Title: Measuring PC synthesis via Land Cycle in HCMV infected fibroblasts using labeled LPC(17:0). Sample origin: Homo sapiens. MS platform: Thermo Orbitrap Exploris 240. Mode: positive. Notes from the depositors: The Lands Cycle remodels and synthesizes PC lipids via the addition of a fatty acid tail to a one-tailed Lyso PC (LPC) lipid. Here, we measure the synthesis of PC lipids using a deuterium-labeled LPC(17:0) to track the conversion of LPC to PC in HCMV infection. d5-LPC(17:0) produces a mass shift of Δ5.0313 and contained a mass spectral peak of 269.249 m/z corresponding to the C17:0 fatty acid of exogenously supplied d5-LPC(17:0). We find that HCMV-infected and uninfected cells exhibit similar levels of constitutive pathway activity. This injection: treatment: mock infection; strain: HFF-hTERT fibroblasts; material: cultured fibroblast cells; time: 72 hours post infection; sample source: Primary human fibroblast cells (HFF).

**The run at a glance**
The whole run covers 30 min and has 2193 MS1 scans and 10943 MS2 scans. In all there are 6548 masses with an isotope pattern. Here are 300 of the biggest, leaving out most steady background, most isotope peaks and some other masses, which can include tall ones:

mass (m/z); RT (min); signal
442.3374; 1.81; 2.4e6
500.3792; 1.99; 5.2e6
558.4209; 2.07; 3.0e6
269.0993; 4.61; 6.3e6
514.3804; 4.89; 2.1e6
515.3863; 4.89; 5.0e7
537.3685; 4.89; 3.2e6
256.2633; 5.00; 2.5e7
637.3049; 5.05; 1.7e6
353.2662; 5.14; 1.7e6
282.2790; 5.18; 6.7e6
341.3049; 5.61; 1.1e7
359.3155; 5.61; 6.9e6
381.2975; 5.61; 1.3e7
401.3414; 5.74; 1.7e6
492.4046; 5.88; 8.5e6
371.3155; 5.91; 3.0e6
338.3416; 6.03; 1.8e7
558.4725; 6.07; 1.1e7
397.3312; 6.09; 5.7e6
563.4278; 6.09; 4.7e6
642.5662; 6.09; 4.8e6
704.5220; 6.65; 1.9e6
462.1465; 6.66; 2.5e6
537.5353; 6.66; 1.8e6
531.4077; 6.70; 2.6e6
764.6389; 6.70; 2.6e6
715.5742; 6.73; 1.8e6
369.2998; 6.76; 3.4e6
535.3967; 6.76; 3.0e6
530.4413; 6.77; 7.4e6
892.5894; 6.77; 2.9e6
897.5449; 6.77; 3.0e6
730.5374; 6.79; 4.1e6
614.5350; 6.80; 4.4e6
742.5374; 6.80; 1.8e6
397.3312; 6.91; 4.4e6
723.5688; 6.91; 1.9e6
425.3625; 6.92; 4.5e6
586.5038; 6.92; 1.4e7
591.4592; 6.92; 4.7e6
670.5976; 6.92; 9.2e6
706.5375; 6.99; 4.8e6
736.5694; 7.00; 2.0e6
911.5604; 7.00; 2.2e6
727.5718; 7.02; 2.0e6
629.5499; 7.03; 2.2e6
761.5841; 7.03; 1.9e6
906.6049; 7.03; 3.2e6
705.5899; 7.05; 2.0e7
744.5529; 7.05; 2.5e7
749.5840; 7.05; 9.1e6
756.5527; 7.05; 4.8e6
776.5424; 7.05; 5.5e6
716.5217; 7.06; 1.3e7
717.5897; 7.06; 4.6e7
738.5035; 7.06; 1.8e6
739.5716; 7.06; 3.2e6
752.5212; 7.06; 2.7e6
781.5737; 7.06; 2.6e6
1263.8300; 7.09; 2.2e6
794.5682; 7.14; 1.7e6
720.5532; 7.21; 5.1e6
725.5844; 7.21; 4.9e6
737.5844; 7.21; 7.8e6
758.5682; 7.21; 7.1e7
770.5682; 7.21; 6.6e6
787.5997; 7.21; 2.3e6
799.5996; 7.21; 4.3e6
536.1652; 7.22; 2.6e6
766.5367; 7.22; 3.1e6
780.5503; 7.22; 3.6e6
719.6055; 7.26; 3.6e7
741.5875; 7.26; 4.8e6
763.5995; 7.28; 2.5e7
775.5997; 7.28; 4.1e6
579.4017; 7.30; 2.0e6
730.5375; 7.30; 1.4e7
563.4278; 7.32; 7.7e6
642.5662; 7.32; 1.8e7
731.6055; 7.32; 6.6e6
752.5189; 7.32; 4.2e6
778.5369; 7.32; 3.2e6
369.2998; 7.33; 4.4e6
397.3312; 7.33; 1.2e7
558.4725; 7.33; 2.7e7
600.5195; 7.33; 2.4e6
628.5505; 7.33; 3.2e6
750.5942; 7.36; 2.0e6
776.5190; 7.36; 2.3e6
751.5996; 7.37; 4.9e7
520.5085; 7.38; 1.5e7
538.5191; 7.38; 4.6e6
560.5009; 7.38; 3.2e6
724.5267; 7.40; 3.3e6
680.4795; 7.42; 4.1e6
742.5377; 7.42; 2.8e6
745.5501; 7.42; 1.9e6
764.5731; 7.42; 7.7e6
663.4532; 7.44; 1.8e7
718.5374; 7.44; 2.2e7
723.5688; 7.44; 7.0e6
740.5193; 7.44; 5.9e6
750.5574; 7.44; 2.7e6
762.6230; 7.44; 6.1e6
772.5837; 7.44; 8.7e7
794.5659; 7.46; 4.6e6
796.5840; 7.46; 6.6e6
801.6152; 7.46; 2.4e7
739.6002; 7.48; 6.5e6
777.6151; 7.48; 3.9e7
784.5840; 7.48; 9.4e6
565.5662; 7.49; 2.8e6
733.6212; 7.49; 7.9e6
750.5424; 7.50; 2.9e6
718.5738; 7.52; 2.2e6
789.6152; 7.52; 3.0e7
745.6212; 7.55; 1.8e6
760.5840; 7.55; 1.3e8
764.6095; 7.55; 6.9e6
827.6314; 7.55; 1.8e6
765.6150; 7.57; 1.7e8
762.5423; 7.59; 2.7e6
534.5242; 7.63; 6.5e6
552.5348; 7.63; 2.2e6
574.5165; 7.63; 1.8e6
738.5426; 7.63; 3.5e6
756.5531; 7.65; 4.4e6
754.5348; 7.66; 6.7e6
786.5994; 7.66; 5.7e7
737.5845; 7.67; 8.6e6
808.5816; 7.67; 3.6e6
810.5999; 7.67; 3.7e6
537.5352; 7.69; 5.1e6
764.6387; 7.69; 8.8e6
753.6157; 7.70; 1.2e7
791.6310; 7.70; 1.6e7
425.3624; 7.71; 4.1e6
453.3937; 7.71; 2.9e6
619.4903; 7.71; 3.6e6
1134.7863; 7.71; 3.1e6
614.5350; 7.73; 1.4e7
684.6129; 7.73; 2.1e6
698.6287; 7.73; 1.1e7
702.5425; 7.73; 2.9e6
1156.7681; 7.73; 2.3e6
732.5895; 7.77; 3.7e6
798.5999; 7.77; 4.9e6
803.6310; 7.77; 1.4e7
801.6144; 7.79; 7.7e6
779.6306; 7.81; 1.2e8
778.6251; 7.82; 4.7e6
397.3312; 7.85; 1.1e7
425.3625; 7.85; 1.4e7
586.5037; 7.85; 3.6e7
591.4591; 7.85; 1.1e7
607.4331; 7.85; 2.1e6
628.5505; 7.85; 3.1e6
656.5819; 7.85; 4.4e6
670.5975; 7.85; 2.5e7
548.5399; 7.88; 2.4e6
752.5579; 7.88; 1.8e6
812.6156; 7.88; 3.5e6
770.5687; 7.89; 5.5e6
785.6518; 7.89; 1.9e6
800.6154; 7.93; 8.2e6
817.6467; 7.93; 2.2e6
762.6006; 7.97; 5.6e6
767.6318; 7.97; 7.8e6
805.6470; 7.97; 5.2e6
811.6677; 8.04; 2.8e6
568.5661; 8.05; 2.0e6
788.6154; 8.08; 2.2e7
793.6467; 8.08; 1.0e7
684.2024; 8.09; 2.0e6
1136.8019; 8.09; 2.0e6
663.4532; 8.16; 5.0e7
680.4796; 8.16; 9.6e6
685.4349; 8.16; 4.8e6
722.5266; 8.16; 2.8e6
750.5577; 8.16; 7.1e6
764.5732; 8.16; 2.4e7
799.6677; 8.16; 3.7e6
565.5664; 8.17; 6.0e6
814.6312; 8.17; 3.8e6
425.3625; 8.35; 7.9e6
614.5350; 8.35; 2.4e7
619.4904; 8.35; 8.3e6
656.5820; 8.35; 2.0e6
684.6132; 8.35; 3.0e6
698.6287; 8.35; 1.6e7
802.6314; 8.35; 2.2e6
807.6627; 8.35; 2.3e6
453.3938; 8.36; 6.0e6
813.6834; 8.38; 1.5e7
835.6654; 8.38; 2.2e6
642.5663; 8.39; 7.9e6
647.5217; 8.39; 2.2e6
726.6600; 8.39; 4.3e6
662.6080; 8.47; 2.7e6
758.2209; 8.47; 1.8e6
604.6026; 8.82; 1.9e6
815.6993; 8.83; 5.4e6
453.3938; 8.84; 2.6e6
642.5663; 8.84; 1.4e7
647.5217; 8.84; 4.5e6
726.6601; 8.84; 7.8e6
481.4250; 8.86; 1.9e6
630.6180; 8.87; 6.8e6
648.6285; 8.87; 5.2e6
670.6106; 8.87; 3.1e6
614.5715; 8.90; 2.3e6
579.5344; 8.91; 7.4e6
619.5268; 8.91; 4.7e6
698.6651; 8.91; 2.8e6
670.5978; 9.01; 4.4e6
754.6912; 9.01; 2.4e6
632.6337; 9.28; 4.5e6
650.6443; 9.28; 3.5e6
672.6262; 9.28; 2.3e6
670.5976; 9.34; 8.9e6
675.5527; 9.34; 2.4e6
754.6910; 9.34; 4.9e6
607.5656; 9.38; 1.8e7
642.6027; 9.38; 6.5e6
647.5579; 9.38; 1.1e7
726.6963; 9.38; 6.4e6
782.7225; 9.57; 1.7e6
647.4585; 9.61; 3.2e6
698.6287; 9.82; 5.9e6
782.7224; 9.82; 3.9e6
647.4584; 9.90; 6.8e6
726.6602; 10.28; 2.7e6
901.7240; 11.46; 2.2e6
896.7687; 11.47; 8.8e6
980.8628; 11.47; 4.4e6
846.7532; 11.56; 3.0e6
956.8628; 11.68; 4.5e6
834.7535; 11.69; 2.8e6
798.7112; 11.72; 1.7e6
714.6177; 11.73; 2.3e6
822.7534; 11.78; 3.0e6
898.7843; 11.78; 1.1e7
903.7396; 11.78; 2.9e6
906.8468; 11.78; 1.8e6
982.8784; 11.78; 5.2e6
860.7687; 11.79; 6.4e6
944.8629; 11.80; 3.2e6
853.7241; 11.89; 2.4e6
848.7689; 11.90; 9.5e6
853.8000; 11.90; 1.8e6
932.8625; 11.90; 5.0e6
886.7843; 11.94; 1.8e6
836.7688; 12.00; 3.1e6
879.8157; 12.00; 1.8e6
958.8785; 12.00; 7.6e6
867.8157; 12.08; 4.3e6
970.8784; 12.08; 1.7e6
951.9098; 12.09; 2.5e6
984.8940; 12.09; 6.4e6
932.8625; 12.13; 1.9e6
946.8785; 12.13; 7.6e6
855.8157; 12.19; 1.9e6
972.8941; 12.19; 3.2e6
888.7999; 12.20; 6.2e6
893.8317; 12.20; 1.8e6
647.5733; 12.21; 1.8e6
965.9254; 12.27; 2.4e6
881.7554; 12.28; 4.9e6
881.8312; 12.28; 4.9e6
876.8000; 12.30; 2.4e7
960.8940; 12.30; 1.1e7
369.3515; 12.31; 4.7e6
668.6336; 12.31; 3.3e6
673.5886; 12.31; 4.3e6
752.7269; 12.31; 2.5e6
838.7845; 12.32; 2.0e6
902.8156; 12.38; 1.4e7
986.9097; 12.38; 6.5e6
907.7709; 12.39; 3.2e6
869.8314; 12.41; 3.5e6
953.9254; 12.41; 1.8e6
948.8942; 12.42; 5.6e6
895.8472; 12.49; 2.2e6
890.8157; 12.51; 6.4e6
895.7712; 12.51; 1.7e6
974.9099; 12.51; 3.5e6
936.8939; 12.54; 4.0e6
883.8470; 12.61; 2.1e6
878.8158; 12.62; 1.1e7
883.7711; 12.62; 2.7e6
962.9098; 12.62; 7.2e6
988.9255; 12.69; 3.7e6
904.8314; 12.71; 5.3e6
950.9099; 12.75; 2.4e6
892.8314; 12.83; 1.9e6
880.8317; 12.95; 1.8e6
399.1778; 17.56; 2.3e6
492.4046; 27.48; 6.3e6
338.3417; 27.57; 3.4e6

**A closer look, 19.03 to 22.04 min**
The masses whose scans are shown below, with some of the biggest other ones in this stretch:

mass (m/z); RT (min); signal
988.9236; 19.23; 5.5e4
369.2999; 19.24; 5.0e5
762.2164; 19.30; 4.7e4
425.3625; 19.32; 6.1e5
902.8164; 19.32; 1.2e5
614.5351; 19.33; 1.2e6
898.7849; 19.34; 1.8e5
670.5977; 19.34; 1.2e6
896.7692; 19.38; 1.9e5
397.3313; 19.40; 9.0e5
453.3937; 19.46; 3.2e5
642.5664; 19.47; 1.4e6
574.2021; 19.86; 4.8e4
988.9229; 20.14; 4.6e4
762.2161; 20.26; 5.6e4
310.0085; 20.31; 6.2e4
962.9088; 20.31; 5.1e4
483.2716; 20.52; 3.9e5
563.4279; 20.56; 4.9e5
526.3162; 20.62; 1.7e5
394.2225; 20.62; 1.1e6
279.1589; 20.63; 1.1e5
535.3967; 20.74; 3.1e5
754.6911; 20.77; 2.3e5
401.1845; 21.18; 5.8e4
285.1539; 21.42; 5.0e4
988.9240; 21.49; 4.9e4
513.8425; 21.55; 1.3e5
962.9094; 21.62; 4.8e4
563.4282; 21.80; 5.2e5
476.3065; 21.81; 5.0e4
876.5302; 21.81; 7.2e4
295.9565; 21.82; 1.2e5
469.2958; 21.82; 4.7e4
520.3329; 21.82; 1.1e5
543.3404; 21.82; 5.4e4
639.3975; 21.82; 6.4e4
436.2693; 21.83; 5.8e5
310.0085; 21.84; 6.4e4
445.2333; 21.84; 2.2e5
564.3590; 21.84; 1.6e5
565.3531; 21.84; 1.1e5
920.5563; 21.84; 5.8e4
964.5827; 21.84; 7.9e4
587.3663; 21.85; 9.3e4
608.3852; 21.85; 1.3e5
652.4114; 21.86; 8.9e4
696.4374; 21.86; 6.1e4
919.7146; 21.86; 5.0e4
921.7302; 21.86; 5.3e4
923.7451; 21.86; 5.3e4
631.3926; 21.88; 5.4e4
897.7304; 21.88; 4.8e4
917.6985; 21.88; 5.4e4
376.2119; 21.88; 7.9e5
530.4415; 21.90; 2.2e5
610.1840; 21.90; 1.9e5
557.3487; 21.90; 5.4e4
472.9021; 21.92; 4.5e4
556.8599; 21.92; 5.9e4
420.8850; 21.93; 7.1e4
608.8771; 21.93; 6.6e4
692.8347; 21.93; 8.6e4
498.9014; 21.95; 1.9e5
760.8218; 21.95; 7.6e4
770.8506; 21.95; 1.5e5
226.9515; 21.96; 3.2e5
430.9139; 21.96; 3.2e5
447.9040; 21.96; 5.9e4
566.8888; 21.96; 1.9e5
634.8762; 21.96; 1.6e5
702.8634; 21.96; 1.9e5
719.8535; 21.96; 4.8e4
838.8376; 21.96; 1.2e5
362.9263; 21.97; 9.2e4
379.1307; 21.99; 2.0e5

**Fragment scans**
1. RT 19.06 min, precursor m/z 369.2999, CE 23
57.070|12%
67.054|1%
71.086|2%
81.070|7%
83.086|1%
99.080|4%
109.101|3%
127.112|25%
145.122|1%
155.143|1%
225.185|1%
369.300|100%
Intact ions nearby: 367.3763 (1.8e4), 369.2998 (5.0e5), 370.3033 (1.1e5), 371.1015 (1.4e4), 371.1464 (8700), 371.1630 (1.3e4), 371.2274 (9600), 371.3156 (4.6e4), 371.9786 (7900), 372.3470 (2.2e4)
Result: Ion formula C22H41O4+; adduct and structure open. Class: Fatty Acyls. May be an in-source fragment.
Peak formulas, by exact mass:
- 57.070 C4H9+
- 71.086 C5H11+
- 81.070 C6H9+
- 99.080 C6H11O+
- 109.101 C8H13+
- 127.112 C8H15O+
- 155.143 C10H19O+
- 225.185 C14H25O2+
- 369.300 C22H41O4+ (precursor)

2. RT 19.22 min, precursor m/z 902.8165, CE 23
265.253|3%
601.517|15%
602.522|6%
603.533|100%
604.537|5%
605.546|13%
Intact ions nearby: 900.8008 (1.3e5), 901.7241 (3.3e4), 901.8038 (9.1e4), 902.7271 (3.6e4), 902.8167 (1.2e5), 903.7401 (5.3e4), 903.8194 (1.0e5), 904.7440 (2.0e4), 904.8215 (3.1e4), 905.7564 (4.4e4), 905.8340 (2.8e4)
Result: triacylglycerol; TG 54:3; C57H104O6; [M+NH4]+. Only the total of carbons and double bonds is known.
Peak formulas, by exact mass:
- 601.517 C39H69O4+
- 603.533 C39H71O4+

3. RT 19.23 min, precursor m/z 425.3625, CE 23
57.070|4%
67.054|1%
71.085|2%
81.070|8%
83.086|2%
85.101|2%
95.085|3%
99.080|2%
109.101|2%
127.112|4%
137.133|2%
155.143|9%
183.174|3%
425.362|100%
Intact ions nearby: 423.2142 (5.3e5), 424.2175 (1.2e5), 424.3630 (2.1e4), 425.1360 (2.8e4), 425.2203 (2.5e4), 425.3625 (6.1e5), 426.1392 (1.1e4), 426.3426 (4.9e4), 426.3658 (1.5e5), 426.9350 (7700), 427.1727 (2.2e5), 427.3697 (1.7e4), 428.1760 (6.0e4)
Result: Ion formula C26H49O4+; adduct and structure open. May be an in-source fragment.
Peak formulas, by exact mass:
- 57.070 C4H9+
- 67.054 C5H7+
- 71.085 C5H11+
- 81.070 C6H9+
- 83.086 C6H11+
- 85.101 C6H13+
- 95.085 C7H11+
- 99.080 C6H11O+
- 109.101 C8H13+
- 127.112 C8H15O+
- 137.133 C10H17+
- 155.143 C10H19O+
- 183.174 C12H23O+
- 425.362 C26H49O4+ (precursor)

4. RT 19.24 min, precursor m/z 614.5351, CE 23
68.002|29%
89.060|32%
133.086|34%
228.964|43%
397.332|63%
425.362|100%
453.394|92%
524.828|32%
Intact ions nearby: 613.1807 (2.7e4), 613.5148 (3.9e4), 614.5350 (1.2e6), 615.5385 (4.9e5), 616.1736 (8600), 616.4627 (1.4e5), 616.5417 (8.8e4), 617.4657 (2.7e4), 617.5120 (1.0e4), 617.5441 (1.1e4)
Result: Ion formula probably C36H72NO6+.
Peak formulas, by exact mass:
- 397.332 C24H45O4+
- 425.362 C26H49O4+
- 453.394 C28H53O4+

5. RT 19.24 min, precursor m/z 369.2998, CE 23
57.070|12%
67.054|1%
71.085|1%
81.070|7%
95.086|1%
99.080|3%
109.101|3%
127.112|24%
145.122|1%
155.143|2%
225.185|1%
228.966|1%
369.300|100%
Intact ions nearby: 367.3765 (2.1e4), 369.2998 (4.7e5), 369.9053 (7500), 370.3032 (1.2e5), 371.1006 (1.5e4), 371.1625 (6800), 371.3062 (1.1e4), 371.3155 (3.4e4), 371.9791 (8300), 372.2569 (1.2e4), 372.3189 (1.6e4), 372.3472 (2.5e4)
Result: Ion formula C22H41O4+; adduct and structure open. Class: Fatty Acyls. May be an in-source fragment.
Peak formulas, by exact mass:
- 57.070 C4H9+
- 71.085 C5H11+
- 81.070 C6H9+
- 99.080 C6H11O+
- 109.101 C8H13+
- 127.112 C8H15O+
- 145.122 C8H17O2+
- 155.143 C10H19O+
- 225.185 C14H25O2+
- 369.300 C22H41O4+ (precursor)

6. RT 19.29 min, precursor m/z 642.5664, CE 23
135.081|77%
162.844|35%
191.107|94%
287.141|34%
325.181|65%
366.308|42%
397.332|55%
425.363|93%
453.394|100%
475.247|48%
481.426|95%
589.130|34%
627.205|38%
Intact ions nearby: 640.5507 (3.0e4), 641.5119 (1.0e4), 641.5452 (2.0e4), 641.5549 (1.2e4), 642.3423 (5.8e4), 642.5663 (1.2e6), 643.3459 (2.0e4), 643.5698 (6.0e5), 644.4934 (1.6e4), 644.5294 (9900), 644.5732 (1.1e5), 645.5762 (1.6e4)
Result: Ion formula probably C38H76NO6+.
Peak formulas, by exact mass:
- 135.081 C9H11O+
- 191.107 C12H15O2+
- 397.332 C24H45O4+
- 425.363 C26H49O4+
- 453.394 C28H53O4+
- 481.426 C30H57O4+

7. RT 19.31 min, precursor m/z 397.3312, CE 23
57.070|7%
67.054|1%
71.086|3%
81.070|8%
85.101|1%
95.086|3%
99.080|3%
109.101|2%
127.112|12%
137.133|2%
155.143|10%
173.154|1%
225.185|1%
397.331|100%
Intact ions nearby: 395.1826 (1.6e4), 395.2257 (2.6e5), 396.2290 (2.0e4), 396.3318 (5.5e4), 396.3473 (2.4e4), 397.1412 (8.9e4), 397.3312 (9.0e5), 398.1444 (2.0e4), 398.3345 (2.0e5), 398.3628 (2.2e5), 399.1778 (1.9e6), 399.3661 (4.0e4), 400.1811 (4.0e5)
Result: Ion formula C24H45O4+; adduct and structure open. Class: Fatty Acyls. May be an in-source fragment.
Peak formulas, by exact mass:
- 57.070 C4H9+
- 67.054 C5H7+
- 71.086 C5H11+
- 81.070 C6H9+
- 85.101 C6H13+
- 95.086 C7H11+
- 99.080 C6H11O+
- 109.101 C8H13+
- 127.112 C8H15O+
- 137.133 C10H17+
- 155.143 C10H19O+
- 173.154 C10H21O2+
- 225.185 C14H25O2+
- 397.331 C24H45O4+ (precursor)

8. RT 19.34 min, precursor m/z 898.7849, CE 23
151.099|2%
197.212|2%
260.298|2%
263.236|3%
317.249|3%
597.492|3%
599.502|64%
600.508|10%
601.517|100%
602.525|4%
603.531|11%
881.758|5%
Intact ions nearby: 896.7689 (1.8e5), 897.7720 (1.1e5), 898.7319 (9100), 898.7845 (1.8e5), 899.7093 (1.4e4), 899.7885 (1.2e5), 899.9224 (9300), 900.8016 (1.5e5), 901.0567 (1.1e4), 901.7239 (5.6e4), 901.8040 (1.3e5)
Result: Level 3: TG 54:5 | C57H100O6 | [M+NH4]+.
Peak formulas, by exact mass:
- 599.502 C39H67O4+
- 601.517 C39H69O4+
- 881.758 C57H101O6+ (NH3 lost)

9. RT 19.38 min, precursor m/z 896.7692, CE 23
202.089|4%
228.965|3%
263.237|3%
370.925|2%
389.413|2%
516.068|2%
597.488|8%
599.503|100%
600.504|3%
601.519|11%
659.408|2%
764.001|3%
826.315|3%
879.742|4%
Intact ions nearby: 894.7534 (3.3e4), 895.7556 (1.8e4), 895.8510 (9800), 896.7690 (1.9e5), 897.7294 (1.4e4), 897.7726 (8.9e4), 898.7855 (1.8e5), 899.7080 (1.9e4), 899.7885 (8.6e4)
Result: [M+NH4]+ of TG 54:6, C57H98O6 (rule-based lipid annotation).
Peak formulas, by exact mass:
- 597.488 C39H65O4+
- 599.503 C39H67O4+
- 601.519 C39H69O4+
- 879.742 C57H99O6+ (NH3 lost)

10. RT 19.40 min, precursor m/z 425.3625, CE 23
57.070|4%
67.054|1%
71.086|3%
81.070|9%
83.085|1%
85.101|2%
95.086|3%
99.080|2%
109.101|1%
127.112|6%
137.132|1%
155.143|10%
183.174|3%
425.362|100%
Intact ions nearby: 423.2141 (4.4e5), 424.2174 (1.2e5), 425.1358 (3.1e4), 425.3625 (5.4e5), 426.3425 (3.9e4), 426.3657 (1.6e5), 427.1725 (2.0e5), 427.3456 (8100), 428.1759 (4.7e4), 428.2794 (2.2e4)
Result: Ion formula C26H49O4+; adduct and structure open. May be an in-source fragment.
Peak formulas, by exact mass:
- 57.070 C4H9+
- 67.054 C5H7+
- 71.086 C5H11+
- 81.070 C6H9+
- 83.085 C6H11+
- 85.101 C6H13+
- 95.086 C7H11+
- 99.080 C6H11O+
- 109.101 C8H13+
- 127.112 C8H15O+
- 137.132 C10H17+
- 155.143 C10H19O+
- 183.174 C12H23O+
- 425.362 C26H49O4+ (precursor)

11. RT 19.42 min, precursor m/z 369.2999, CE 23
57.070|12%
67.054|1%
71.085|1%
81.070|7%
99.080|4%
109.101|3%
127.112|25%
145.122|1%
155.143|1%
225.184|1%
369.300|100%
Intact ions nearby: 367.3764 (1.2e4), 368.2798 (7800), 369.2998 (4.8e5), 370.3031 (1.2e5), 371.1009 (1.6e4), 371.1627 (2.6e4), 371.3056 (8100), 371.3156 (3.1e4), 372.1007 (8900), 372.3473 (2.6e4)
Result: Ion formula C22H41O4+; adduct and structure open. Class: Fatty Acyls. May be an in-source fragment.
Peak formulas, by exact mass:
- 57.070 C4H9+
- 67.054 C5H7+
- 81.070 C6H9+
- 99.080 C6H11O+
- 109.101 C8H13+
- 127.112 C8H15O+
- 155.143 C10H19O+
- 225.184 C14H25O2+
- 369.300 C22H41O4+ (precursor)

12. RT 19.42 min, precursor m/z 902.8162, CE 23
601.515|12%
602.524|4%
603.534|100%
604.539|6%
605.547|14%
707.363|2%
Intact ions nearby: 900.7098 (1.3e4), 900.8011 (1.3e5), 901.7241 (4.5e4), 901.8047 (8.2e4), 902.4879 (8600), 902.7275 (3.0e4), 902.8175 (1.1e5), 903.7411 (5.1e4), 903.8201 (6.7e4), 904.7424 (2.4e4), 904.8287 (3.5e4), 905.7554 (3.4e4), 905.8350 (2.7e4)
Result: Level 3: TG 54:3 | C57H104O6 | [M+NH4]+. Sum composition; the individual chains are not resolved.
Peak formulas, by exact mass:
- 603.534 C39H71O4+

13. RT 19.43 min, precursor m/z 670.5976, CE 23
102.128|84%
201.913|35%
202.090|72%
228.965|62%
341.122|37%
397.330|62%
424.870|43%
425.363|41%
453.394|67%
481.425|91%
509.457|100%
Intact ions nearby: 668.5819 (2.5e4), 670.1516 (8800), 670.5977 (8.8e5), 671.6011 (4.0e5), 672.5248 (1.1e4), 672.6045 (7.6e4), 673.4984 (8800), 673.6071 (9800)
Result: Ion formula C40H80NO6+; adduct and structure open. Class: Glycerolipids.
Peak formulas, by exact mass:
- 397.330 C24H45O4+
- 425.363 C26H49O4+
- 453.394 C28H53O4+
- 481.425 C30H57O4+
- 509.457 C32H61O4+

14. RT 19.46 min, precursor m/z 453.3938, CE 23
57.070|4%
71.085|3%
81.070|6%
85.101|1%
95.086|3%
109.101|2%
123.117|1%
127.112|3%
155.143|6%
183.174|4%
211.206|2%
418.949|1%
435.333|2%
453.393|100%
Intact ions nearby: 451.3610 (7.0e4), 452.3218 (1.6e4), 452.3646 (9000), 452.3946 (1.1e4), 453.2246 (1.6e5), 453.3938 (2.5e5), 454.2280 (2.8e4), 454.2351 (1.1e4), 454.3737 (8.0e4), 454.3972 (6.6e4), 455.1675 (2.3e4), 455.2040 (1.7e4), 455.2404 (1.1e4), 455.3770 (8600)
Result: Ion formula C28H53O4+; adduct and structure open. May be an in-source fragment.
Peak formulas, by exact mass:
- 57.070 C4H9+
- 71.085 C5H11+
- 81.070 C6H9+
- 85.101 C6H13+
- 95.086 C7H11+
- 109.101 C8H13+
- 123.117 C9H15+
- 127.112 C8H15O+
- 155.143 C10H19O+
- 183.174 C12H23O+
- 211.206 C14H27O+
- 453.393 C28H53O4+ (precursor)

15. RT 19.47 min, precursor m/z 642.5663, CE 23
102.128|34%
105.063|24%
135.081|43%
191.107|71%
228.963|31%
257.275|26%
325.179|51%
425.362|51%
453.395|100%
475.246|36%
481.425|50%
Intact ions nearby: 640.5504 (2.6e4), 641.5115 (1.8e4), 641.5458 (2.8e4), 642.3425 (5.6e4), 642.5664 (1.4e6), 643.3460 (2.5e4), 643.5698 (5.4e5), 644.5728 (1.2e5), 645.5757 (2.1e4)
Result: Ion formula C38H76NO6+; adduct and structure open. Class: Glycerolipids.
Peak formulas, by exact mass:
- 135.081 C9H11O+
- 191.107 C12H15O2+
- 425.362 C26H49O4+
- 453.395 C28H53O4+
- 481.425 C30H57O4+

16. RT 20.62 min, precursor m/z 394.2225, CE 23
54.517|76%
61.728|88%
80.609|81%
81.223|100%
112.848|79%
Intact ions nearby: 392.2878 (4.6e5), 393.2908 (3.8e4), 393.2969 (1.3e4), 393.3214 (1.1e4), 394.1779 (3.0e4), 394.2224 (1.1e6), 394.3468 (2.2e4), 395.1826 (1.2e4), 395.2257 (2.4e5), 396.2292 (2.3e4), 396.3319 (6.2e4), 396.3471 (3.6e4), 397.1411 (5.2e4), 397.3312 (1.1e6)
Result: Ion formula probably C21H32NO6+. This scan alone may not settle the call.

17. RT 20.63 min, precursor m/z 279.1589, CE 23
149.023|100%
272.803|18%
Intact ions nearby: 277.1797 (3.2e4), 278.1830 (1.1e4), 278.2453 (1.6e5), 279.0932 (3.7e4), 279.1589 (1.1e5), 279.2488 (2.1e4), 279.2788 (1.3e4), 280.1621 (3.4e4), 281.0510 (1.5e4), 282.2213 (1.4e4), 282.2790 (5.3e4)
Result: C16H23O4+; most likely C16H22O4 as [M+H]+. No structure assigned. Class: Benzene and substituted derivatives. This scan alone may not settle the call.
Candidates for C16H22O4 [M+H]+, with the chance of each:
- Diisobutyl phthalate, CC(C)COC(=O)c1ccccc1C(=O)OCC(C)C, p=0.16
- Octyl hydrogen phthalate, CCCCCCCCOC(=O)c1ccccc1C(=O)O, p=0.04
- Dibutyl phthalate, CCCCOC(=O)c1ccccc1C(=O)OCCCC, p=0.03
- something else, p=0.77
Peak formulas, by exact mass:
- 149.023 C8H5O3+

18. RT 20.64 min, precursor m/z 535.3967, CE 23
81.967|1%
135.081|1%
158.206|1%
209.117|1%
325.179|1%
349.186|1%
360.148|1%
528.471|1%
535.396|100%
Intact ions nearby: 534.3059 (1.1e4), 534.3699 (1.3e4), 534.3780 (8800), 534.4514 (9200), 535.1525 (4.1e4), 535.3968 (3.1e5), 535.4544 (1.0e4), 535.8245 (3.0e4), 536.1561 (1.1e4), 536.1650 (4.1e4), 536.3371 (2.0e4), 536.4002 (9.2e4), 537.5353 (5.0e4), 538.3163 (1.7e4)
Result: Ion formula probably C30H56NaO6+. Another ion of the same compound would help confirm this.

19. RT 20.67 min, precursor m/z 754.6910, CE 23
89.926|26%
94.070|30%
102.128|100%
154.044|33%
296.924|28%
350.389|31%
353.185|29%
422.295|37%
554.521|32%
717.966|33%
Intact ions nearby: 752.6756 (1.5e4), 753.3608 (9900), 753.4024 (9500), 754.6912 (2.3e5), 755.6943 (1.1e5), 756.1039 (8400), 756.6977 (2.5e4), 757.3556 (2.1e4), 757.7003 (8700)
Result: Ion formula probably C46H92NO6+. Much of the strong signal is not assigned to this ion.

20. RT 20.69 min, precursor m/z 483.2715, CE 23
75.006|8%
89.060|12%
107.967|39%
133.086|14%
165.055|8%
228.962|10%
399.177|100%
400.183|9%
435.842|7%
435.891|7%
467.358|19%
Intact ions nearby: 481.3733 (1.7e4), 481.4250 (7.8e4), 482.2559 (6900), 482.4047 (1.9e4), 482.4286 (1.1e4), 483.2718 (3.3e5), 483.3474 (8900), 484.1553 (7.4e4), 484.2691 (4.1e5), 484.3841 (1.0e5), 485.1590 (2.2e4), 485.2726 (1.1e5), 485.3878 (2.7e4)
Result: Formula: undetermined. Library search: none.

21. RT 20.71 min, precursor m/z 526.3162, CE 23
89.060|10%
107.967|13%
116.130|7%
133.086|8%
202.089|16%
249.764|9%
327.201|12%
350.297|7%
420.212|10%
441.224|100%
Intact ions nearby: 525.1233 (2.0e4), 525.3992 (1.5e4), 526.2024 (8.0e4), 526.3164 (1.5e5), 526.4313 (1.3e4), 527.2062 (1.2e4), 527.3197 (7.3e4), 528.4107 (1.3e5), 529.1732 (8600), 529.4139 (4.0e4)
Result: Formula: undetermined. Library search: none.

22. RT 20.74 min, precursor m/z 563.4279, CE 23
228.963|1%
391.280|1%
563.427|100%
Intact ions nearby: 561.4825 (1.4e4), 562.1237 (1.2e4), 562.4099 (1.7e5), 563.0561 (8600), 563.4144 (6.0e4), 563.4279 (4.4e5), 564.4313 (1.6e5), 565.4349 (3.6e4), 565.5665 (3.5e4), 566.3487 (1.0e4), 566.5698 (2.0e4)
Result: Ion formula probably C32H60NaO6+.

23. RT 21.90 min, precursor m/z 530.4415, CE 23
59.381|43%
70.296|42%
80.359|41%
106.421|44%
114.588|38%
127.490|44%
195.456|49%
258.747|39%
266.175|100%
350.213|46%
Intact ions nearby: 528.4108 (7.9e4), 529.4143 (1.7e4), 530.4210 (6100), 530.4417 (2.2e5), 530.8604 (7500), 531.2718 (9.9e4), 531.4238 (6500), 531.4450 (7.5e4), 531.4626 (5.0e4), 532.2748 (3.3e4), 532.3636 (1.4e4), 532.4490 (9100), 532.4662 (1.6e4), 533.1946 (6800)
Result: Ion formula probably C30H60NO6+. Much of the strong signal is not assigned to this ion.

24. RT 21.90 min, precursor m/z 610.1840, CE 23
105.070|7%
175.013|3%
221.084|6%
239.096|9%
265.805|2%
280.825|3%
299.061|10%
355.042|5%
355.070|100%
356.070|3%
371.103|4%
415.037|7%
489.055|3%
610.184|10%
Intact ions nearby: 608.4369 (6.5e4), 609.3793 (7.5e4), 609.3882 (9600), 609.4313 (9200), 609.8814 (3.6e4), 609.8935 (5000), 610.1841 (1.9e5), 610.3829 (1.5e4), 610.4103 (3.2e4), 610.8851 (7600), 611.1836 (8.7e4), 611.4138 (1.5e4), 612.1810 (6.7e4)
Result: Reads as siloxane background ion.

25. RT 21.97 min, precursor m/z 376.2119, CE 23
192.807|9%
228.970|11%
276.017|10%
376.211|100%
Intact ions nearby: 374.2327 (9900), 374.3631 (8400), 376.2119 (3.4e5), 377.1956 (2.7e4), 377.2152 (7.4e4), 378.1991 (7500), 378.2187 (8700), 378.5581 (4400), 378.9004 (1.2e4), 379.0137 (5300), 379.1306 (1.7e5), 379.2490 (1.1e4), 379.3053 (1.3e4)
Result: Ion formula probably C21H30NO5+. This scan alone may not settle the call.

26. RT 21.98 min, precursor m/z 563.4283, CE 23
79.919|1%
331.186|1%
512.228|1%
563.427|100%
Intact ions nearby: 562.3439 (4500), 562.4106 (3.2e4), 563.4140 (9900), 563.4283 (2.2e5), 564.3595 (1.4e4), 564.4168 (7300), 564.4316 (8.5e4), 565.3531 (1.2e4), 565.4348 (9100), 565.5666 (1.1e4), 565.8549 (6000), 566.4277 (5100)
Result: Ion formula probably C32H60NaO6+. This scan alone may not settle the call.

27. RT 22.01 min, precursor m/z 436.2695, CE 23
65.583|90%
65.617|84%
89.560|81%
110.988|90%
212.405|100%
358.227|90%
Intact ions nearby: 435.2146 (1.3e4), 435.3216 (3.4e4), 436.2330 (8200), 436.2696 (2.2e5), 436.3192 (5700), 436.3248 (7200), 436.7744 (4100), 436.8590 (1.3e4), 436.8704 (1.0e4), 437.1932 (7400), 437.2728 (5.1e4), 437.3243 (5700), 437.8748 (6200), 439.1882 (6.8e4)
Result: Ion formula probably C24H38NO6+. Another ion of the same compound would help confirm this. Much of the strong signal is not assigned to this ion.

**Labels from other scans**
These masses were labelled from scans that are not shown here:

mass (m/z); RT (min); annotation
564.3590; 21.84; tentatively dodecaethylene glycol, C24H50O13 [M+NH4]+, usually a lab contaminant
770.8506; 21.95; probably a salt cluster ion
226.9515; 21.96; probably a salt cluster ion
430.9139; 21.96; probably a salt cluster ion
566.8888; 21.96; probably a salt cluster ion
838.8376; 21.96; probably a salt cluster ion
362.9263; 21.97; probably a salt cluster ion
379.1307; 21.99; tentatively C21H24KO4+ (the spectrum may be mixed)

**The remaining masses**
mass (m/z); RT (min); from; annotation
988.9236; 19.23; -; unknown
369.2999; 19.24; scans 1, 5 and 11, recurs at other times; C22H41O4+ (perhaps background, or a peak's tail)
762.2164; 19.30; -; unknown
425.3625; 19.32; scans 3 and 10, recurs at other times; C26H49O4+ (perhaps background, or a peak's tail)
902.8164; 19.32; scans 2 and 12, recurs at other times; TG 54:3, C57H104O6 [M+NH4]+ (perhaps background, or a peak's tail)
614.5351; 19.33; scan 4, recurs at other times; tentatively C36H72NO6+ (perhaps background, or a peak's tail)
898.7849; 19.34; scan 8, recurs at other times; TG 54:5, C57H100O6 [M+NH4]+ (perhaps background, or a peak's tail)
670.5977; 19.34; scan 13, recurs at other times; C40H80NO6+ (perhaps background, or a peak's tail)
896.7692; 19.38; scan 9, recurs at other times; TG 54:6, C57H98O6 [M+NH4]+ (perhaps background, or a peak's tail)
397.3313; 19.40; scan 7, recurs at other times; C24H45O4+ (perhaps background, or a peak's tail)
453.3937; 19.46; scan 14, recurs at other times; C28H53O4+ (perhaps background, or a peak's tail)
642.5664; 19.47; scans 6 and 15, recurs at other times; tentatively C38H76NO6+ (perhaps background, or a peak's tail)
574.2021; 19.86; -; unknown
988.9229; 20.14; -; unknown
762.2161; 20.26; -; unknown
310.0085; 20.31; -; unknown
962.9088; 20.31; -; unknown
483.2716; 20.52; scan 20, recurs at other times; unknown (perhaps background, or a peak's tail)
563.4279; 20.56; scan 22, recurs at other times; tentatively C32H60NaO6+ (perhaps background, or a peak's tail)
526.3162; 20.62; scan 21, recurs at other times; unknown (perhaps background, or a peak's tail)
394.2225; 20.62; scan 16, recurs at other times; tentatively C21H32NO6+ (perhaps background, or a peak's tail)
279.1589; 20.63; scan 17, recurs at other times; probably C16H22O4 [M+H]+ (perhaps background, or a peak's tail)
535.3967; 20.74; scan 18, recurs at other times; tentatively C30H56NaO6+ (perhaps background, or a peak's tail)
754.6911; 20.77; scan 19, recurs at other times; tentatively C46H92NO6+ (the spectrum may be mixed) (perhaps background, or a peak's tail)
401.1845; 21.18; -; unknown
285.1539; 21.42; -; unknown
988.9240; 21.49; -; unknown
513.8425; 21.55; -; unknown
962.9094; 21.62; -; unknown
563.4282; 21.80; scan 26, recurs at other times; tentatively C32H60NaO6+ (perhaps background, or a peak's tail)
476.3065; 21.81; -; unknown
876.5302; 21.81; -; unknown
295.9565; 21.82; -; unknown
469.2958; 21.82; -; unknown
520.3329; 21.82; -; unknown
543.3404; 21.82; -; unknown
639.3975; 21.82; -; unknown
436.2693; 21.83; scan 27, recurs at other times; tentatively C24H38NO6+ (the spectrum may be mixed) (perhaps background, or a peak's tail)
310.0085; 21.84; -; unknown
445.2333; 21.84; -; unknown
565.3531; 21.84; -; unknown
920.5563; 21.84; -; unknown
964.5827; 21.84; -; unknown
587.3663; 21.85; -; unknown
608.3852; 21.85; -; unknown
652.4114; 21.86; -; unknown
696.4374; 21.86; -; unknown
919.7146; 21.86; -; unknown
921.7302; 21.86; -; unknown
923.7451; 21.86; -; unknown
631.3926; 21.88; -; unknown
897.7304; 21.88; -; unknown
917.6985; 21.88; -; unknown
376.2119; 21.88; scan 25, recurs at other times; tentatively C21H30NO5+ (perhaps background, or a peak's tail)
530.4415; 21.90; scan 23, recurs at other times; tentatively C30H60NO6+ (the spectrum may be mixed) (perhaps background, or a peak's tail)
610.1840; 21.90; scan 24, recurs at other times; probably a siloxane background ion (perhaps background, or a peak's tail)
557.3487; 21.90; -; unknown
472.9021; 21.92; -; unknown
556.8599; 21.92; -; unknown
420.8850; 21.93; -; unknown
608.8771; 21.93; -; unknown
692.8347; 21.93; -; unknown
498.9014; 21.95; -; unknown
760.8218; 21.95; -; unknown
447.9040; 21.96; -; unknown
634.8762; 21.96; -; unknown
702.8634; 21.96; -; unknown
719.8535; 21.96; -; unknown